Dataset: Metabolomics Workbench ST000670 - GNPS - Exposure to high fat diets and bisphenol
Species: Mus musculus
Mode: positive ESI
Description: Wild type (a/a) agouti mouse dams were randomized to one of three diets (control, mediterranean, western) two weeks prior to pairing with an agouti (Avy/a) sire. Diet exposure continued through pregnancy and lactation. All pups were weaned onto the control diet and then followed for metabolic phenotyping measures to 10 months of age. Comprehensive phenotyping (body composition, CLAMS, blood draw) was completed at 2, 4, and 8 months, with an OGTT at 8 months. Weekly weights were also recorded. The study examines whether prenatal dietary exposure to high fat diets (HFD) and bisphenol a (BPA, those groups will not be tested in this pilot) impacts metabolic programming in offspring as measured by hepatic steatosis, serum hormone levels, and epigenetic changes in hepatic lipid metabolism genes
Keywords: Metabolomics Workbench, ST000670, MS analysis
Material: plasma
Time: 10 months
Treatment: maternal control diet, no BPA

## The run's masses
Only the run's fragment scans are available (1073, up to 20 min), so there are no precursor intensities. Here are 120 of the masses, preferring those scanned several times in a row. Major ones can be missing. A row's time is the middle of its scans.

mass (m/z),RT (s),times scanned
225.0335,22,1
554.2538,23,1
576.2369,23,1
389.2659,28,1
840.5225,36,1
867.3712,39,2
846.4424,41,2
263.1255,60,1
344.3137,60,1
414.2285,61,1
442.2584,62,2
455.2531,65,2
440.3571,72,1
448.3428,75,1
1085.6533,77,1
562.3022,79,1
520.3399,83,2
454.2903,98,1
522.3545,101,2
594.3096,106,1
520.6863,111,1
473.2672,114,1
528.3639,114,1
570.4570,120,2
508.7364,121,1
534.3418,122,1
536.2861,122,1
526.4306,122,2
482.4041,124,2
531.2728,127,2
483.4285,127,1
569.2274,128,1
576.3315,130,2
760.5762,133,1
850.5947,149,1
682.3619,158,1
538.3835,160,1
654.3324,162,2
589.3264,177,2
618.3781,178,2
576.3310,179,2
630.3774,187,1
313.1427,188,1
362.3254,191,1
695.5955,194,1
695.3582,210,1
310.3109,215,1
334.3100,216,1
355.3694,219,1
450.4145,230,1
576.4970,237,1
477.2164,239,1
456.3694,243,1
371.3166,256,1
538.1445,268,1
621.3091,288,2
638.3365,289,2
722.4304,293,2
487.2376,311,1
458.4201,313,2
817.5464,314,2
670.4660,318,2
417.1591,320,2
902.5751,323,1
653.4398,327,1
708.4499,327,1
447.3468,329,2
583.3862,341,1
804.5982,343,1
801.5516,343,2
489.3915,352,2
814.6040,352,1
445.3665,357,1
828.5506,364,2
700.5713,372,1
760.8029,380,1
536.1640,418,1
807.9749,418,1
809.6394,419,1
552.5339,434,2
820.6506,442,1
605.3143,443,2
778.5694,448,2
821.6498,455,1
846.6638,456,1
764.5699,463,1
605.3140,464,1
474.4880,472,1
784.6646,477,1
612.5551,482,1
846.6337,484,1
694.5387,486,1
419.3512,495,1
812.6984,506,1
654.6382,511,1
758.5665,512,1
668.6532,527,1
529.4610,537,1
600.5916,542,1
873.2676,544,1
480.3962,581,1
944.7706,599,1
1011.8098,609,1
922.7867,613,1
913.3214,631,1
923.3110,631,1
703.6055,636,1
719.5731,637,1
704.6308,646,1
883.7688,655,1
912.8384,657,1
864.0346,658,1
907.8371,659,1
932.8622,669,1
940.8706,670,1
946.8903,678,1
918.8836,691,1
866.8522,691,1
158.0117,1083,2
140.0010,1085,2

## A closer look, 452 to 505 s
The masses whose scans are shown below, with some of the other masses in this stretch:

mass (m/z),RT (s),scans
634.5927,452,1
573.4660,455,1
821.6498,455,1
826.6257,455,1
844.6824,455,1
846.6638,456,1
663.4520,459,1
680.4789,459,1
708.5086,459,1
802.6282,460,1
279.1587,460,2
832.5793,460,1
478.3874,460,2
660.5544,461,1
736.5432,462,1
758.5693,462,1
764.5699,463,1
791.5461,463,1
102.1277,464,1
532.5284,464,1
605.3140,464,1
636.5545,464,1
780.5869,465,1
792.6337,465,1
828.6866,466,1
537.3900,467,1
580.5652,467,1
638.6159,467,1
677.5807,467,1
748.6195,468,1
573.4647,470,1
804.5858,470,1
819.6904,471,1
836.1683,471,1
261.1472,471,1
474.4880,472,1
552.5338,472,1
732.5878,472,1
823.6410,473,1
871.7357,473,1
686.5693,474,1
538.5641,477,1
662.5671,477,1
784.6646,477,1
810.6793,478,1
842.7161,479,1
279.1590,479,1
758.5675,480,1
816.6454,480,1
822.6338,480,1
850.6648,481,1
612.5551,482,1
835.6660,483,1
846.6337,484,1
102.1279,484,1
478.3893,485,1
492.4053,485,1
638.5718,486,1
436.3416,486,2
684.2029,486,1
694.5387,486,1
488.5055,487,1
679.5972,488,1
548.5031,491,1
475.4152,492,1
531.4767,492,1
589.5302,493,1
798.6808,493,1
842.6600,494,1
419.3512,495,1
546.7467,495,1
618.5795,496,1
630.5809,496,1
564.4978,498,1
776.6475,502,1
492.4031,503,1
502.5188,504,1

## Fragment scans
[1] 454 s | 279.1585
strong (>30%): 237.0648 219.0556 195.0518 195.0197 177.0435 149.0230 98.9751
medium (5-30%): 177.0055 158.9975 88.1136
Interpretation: Ion C16H23O4+, likely [M+H]+ of C16H22O4; structure open. Much of the strong signal is not assigned to this ion.

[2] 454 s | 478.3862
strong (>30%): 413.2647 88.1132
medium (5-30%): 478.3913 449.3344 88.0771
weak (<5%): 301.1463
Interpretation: Best ion formula, uncertain: C29H52NO4+. A better scan would help confirm this.

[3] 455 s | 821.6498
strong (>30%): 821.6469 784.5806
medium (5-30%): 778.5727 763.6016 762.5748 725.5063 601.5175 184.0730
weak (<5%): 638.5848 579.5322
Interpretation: Best ion formula, uncertain: C46H91N2NaO6P+.

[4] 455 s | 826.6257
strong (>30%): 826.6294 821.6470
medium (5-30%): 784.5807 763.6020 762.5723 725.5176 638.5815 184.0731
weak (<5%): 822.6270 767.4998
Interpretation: Best ion formula, uncertain: C47H89NO8P+. A better scan would help confirm this.

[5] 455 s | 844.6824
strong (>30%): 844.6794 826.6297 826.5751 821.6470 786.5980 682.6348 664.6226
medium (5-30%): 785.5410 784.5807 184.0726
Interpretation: The ion is C48H94NO10+. A better scan would help confirm this.

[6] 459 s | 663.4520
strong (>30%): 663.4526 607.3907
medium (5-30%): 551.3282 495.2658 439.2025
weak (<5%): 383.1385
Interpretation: Putatively Tris(2,4-di-tert-butylphenyl)phosphate (C42H63O4P, [M+H]+): CC(C)(C)c1ccc(OP(=O)(Oc2ccc(C(C)(C)C)cc2C(C)(C)C)Oc2ccc(C(C)(C)C)cc2C(C)(C)C)c(C(C)(C)C)c1.
Assigned peaks: 663.4526: precursor; 607.3907: C38H56O4P+ (loss of C4H8); 551.3282: C34H48O4P+; 495.2658: C30H40O4P+; 439.2025: C26H32O4P+; 383.1385: C22H24O4P+

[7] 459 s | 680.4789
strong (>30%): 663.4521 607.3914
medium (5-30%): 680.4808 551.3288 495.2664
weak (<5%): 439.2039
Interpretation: Comes out with scan 6, and together they fit one molecule, C42H63O4P, as [M+H]+ there and [M+NH4]+ here. Likely Tris(2,4-di-tert-butylphenyl)phosphate, CC(C)(C)c1ccc(OP(=O)(Oc2ccc(C(C)(C)C)cc2C(C)(C)C)Oc2ccc(C(C)(C)C)cc2C(C)(C)C)c(C(C)(C)C)c1 (C42H63O4P, [M+NH4]+). Confidence 0.73.
Assigned peaks: 680.4808: precursor; 663.4521: C42H64O4P+ (loss of NH3); 607.3914: C38H56O4P+ (loss of C4H11N); 551.3288: C34H48O4P+; 495.2664: C30H40O4P+; 439.2039: C26H32O4P+
Structure candidates for C42H63O4P [M+NH4]+, most likely first: Tris(2,4-di-tert-butylphenyl)phosphate, CC(C)(C)c1ccc(OP(=O)(Oc2ccc(C(C)(C)C)cc2C(C)(C)C)Oc2ccc(C(C)(C)C)cc2C(C)(C)C)c(C(C)(C)C)c1: 0.73; tris(3,5-ditert-butylphenyl) phosphate, CC(C)(C)c1cc(OP(=O)(Oc2cc(C(C)(C)C)cc(C(C)(C)C)c2)Oc2cc(C(C)(C)C)cc(C(C)(C)C)c2)cc(C(C)(C)C)c1: 0.04; something else: 0.23

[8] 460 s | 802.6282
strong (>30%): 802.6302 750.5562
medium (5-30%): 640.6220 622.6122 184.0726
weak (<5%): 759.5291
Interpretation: Best ion formula, uncertain: C45H89NO8P+. A better scan would help confirm this.

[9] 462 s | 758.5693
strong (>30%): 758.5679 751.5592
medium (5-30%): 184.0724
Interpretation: The ion is C42H81NO8P+.

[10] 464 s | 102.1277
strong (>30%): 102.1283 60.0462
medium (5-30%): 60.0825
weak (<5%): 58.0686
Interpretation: Best ion formula, uncertain: C6H16N+.

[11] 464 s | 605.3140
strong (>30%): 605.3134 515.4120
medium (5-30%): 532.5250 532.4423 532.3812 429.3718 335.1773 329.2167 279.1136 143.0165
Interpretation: Best ion formula, uncertain: C33H51O6P2+.

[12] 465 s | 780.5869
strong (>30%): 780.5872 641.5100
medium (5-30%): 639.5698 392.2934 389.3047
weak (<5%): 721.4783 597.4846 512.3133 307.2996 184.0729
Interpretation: The ion is C45H83NO7P+.

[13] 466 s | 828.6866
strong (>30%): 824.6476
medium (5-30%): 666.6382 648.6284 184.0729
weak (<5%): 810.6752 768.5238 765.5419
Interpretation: Best ion formula, uncertain: C48H94NO9+. Much of the strong signal is not assigned to this ion.

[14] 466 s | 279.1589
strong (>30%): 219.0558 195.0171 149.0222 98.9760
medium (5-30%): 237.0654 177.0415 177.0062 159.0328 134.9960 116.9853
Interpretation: The ion is C16H23O4+. Possibly formed in the source. Much of the strong signal is not assigned to this ion.

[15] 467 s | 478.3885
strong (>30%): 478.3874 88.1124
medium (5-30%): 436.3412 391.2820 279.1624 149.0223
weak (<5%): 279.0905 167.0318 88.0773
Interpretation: Best ion formula, uncertain: C29H52NO4+. Confidence 0.83.
Assigned peaks: 478.3874: precursor; 436.3412: C26H46NO4+ (loss of C3H6); 391.2820: C24H39O4+ (loss of C5H13N); 149.0223: C8H5O3+; 88.1124: C5H14N+

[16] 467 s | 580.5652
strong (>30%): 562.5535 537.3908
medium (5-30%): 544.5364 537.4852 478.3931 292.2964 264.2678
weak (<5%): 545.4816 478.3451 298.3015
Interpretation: Ion C37H74NO3+, likely [M+H]+ of C37H73NO3; structure open. A better scan would help confirm this. Confidence 0.86.
Assigned peaks: 562.5535: C37H72NO2+ (loss of H2O); 264.2678: C18H34N+

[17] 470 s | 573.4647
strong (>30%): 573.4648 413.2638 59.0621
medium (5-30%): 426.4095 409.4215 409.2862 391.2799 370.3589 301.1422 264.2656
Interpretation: The ion is C35H66KO3+. Another ion of the same compound would help confirm this. Much of the strong signal is not assigned to this ion.

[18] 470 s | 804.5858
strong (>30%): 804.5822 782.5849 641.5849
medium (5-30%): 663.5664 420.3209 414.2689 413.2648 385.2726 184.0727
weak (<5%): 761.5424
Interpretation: Best ion formula, uncertain: C45H84NNaO7P+.

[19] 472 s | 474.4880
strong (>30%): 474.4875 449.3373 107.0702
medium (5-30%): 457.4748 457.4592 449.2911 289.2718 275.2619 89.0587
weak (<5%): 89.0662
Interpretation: Low-mass fragments fit 107.0702 C4H11O3+, 89.0587 C4H9O2+.

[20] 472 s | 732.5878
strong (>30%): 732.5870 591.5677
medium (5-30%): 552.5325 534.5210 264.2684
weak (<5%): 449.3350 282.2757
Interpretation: Likely the lipid LPE 36:1 (C41H82NO7P, [M+H]+). Confidence 0.74.
Assigned peaks: 732.5870: precursor; 591.5677: C39H75O3+; 552.5325: C35H70NO3+; 534.5210: C35H68NO2+; 264.2684: C18H34N+

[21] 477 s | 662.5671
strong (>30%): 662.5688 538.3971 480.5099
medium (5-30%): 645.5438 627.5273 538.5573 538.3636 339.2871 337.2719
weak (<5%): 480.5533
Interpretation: Best ion formula, uncertain: C41H76NO5+. A better scan would help confirm this.

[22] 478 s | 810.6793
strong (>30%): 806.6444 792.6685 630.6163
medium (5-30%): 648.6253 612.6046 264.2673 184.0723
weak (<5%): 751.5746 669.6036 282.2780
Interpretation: Lipid HexCer 42:2;O2 (C48H91NO8, [M+H]+); chains and positions are not fixed. Confidence 0.93.
Assigned peaks: 792.6685: C48H90NO7+ (loss of H2O); 648.6253: C42H82NO3+; 630.6163: C42H80NO2+; 264.2673: C18H34N+

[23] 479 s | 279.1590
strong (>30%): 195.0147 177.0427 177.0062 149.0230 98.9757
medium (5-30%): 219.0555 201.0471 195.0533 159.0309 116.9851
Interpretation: Ion C16H23O4+, likely [M+H]+ of C16H22O4; structure open. Much of the strong signal is not assigned to this ion.

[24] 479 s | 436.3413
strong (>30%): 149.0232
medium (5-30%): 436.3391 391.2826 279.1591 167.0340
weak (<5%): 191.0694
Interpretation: Ion C26H46NO4+, likely [M+NH4]+ of C26H42O4; structure open. A better scan would help confirm this. Confidence 0.88.
Assigned peaks: 436.3391: precursor; 391.2826: C24H39O4+ (loss of C2H7N); 279.1591: C16H23O4+; 167.0340: C8H7O4+; 149.0232: C8H5O3+

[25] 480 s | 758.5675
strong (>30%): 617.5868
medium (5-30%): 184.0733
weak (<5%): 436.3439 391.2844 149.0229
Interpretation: Likely the lipid PC 34:2 (C42H80NO8P, [M+H]+). Confidence 0.81.
Assigned peaks: 617.5868: C41H77O3+; 184.0733: C5H15NO4P+

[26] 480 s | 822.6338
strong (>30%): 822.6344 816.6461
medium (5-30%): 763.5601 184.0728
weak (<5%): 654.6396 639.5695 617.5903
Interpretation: Best ion formula, uncertain: C46H90NNaO7P+. Another ion of the same compound would help confirm this.

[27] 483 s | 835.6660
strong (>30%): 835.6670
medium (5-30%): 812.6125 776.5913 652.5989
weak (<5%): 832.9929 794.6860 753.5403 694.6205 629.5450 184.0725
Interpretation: The ion is C47H93N2NaO6P+. Confidence 0.96.
Assigned peaks: 835.6670: precursor; 776.5913: C44H84NNaO6P+ (loss of C3H9N)

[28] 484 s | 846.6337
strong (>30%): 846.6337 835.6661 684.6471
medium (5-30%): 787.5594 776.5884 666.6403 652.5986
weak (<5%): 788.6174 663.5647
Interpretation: Best ion formula, uncertain: C48H90NNaO7P+.

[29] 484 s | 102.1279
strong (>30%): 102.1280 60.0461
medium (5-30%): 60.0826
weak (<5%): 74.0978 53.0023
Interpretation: Best ion formula, uncertain: C6H16N+.

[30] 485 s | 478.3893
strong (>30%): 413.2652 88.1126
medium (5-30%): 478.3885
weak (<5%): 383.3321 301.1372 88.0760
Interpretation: Best ion formula, uncertain: C29H52NO4+. A better scan would help confirm this. Confidence 0.78.
Assigned peaks: 478.3885: precursor; 88.1126: C5H14N+

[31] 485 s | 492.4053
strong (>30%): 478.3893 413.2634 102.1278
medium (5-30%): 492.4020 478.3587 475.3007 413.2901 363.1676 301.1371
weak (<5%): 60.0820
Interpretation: Best ion formula, uncertain: C30H54NO4+. A better scan would help confirm this. Confidence 0.89.
Assigned peaks: 492.4020: precursor; 478.3893: C29H52NO4+ (loss of CH2); 102.1278: C6H16N+

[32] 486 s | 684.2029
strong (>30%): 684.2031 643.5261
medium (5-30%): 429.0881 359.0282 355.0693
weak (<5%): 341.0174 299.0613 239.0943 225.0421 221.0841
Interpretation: Likely siloxane background ion. Confidence 0.95.

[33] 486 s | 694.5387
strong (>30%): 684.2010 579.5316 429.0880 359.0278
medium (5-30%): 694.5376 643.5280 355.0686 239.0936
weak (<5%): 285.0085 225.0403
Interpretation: The ion is C37H77NO8P+.

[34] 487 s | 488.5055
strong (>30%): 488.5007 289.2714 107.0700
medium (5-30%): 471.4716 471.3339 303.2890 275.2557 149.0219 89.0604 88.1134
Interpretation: Low-mass fragments fit 107.0700 C4H11O3+, 89.0604 C4H9O2+.

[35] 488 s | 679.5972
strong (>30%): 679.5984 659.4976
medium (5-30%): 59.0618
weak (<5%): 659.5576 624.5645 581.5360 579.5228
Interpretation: Likely inorganic or metal-containing ion. A better scan would help confirm this. Confidence 0.78.

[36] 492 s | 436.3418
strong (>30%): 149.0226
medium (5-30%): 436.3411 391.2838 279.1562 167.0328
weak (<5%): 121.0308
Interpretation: Ion C26H46NO4+, likely [M+NH4]+ of C26H42O4; structure open. A better scan would help confirm this. Confidence 0.88.
Assigned peaks: 436.3411: precursor; 391.2838: C24H39O4+ (loss of C2H7N); 167.0328: C8H7O4+; 149.0226: C8H5O3+

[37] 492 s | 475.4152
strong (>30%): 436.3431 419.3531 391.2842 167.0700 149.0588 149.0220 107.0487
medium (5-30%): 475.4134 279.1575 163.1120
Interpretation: Tentatively tetradecyl 3-(3,5-ditert-butyl-4-hydroxyphenyl)propanoate, CCCCCCCCCCCCCCOC(=O)CCc1cc(C(C)(C)C)c(O)c(C(C)(C)C)c1 or a related isomer (C31H54O3, [M+H]+). Confidence 0.52.
Assigned peaks: 475.4134: precursor; 419.3531: C27H47O3+ (loss of C4H8); 167.0700: C9H11O3+; 163.1120: C11H15O+; 149.0588: C9H9O2+; 107.0487: C7H7O+

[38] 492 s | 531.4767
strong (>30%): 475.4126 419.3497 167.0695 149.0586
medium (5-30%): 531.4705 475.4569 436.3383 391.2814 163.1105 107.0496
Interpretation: Ion C35H63O3+, likely [M+H]+ of C35H62O3; structure open. Confidence 0.82. Likely class: Fatty Acyls. A better scan would help confirm this.
Assigned peaks: 475.4126: C31H55O3+ (loss of C4H8); 419.3497: C27H47O3+; 167.0695: C9H11O3+; 107.0496: C7H7O+

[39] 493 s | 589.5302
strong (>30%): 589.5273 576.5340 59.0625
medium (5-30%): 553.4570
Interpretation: The ion is C37H69N2O3+. Another ion of the same compound would help confirm this. Much of the strong signal is not assigned to this ion.

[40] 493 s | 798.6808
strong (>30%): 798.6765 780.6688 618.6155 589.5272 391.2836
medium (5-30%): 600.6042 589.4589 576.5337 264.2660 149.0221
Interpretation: Ion C47H92NO8+, likely [M+H]+ of C47H91NO8; structure open. Confidence 0.95.
Assigned peaks: 798.6765: precursor; 780.6688: C47H90NO7+ (loss of H2O); 618.6155: C41H80NO2+; 600.6042: C41H78NO+; 576.5337: C37H70NO3+; 391.2836: C24H39O4+

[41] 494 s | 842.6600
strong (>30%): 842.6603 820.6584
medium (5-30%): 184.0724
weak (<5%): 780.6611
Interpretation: Best ion formula, uncertain: C48H93NO8P+. A better scan would help confirm this.

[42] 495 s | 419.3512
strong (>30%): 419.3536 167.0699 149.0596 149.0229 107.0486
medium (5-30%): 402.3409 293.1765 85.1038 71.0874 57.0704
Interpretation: Best ion formula, uncertain: C27H47O3+. Possibly formed in the source.

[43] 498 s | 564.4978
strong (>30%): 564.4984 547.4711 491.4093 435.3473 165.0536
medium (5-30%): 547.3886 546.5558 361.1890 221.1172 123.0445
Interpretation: Ion C35H66NO4+, likely [M+NH4]+ of C35H62O4; structure open. Confidence 0.96.
Assigned peaks: 564.4984: precursor; 547.4711: C35H63O4+ (loss of NH3); 491.4093: C31H55O4+ (loss of C4H11N); 435.3473: C27H47O4+; 221.1172: C13H17O3+; 165.0536: C9H9O3+; 123.0445: C7H7O2+
Structure candidates for C35H62O4 [M+NH4]+, most likely first: CCCCCCCCCCCCCCCCCCOC(=O)CCc1cc(C(C)(C)C)c(O)c(C(C)(C)C)c1O (in silico): 0.17; CCCCCCCCCCCCCCCCCCOC(=O)CCc1c(O)cc(C(C)(C)C)c(O)c1C(C)(C)C: 0.06; CCCCCCCCCCCCCCCCCCOC(=O)CCc1cc(C(C)(C)C)c(OO)c(C(C)(C)C)c1: 0.04; something else: 0.73

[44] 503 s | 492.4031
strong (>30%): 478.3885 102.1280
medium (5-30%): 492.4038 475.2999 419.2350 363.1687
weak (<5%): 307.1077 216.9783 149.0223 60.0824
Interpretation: Best ion formula, uncertain: C30H54NO4+. Confidence 0.50.
Assigned peaks: 492.4038: precursor; 478.3885: C29H52NO4+ (loss of CH2); 102.1280: C6H16N+

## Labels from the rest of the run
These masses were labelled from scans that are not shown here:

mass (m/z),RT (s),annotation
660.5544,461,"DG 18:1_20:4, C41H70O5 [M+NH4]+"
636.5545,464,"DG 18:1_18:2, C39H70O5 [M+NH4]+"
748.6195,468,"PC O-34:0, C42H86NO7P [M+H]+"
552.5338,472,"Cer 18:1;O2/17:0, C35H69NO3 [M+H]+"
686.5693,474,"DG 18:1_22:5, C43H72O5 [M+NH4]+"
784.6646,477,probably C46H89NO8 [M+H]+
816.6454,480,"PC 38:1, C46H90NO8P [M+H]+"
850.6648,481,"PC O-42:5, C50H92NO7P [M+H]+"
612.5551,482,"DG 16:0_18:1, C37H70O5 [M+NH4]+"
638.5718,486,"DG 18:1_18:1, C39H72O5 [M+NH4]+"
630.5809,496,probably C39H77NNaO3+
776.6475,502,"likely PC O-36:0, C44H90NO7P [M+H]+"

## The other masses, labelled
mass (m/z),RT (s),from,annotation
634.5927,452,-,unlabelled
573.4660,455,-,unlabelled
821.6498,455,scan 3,tentatively C46H91N2NaO6P+
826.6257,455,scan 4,tentatively C47H89NO8P+
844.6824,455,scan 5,probably C48H94NO10+
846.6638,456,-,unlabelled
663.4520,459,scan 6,"putatively Tris(2,4-di-tert-butylphenyl)phosphate, C42H63O4P [M+H]+, usually a lab contaminant"
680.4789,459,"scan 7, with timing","probably [M+NH4]+ of the molecule that gives 663.4520 (putatively Tris(2,4-di-tert-butylphenyl)phosphate), usually a lab contaminant"
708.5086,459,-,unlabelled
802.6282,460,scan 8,tentatively C45H89NO8P+
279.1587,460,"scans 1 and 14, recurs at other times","probably C16H22O4 [M+H]+ (the spectrum may be mixed) (perhaps background, or a peak's tail)"
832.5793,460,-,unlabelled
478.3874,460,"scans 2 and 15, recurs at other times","tentatively C29H52NO4+ (perhaps background, or a peak's tail)"
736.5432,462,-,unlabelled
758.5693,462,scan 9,probably C42H81NO8P+
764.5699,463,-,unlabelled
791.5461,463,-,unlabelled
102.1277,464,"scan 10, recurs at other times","tentatively C6H16N+ (perhaps background, or a peak's tail)"
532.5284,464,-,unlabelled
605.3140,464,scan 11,tentatively C33H51O6P2+
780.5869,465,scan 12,probably C45H83NO7P+
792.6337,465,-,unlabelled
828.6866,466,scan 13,tentatively C48H94NO9+ (the spectrum may be mixed)
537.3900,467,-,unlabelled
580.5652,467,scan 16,probably C37H73NO3 [M+H]+
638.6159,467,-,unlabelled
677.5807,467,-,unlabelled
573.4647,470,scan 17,probably C35H66KO3+ (the spectrum may be mixed)
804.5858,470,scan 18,tentatively C45H84NNaO7P+
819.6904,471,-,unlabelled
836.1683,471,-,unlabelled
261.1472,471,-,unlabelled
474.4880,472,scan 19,unlabelled
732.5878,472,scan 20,"likely LPE 36:1, C41H82NO7P [M+H]+"
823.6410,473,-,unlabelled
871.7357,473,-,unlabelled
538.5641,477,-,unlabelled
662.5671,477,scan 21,tentatively C41H76NO5+
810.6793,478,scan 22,"HexCer 42:2;O2, C48H91NO8 [M+H]+"
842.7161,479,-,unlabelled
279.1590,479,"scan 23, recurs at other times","probably C16H22O4 [M+H]+ (the spectrum may be mixed) (perhaps background, or a peak's tail)"
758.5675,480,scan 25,"likely PC 34:2, C42H80NO8P [M+H]+"
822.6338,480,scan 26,tentatively C46H90NNaO7P+
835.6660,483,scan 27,C47H93N2NaO6P+
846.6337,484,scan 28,tentatively C48H90NNaO7P+
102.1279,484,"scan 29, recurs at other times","tentatively C6H16N+ (perhaps background, or a peak's tail)"
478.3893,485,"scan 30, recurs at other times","tentatively C29H52NO4+ (perhaps background, or a peak's tail)"
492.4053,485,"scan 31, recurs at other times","tentatively C30H54NO4+ (perhaps background, or a peak's tail)"
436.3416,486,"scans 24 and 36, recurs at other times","probably C26H42O4 [M+NH4]+ (perhaps background, or a peak's tail)"
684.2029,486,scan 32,probably a siloxane background ion
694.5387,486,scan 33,probably C37H77NO8P+
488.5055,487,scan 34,unlabelled
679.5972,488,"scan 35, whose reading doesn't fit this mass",unlabelled
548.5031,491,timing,probably [M+NH4]+ of the molecule that gives 531.4767 (C35H62O3)
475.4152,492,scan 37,"tentatively tetradecyl 3-(3,5-ditert-butyl-4-hydroxyphenyl)propanoate or an isomer, C31H54O3 [M+H]+, usually a lab contaminant"
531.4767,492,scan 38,probably C35H62O3 [M+H]+
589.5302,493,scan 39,probably C37H69N2O3+ (the spectrum may be mixed)
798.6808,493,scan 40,probably C47H91NO8 [M+H]+
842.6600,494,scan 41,tentatively C48H93NO8P+
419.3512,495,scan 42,tentatively C27H47O3+
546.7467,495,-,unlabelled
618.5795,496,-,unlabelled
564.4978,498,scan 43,probably C35H62O4 [M+NH4]+
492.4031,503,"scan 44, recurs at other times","tentatively C30H54NO4+ (perhaps background, or a peak's tail)"
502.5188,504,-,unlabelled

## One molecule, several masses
- At 459 s, 2 masses probably come from one molecule, putatively Tris(2,4-di-tert-butylphenyl)phosphate (C42H63O4P), usually a lab contaminant: 663.4520 [M+H]+ and 680.4789 [M+NH4]+.
- At 492 s, 2 masses probably come from one molecule, C35H62O3: 531.4767 [M+H]+ and 548.5031 [M+NH4]+.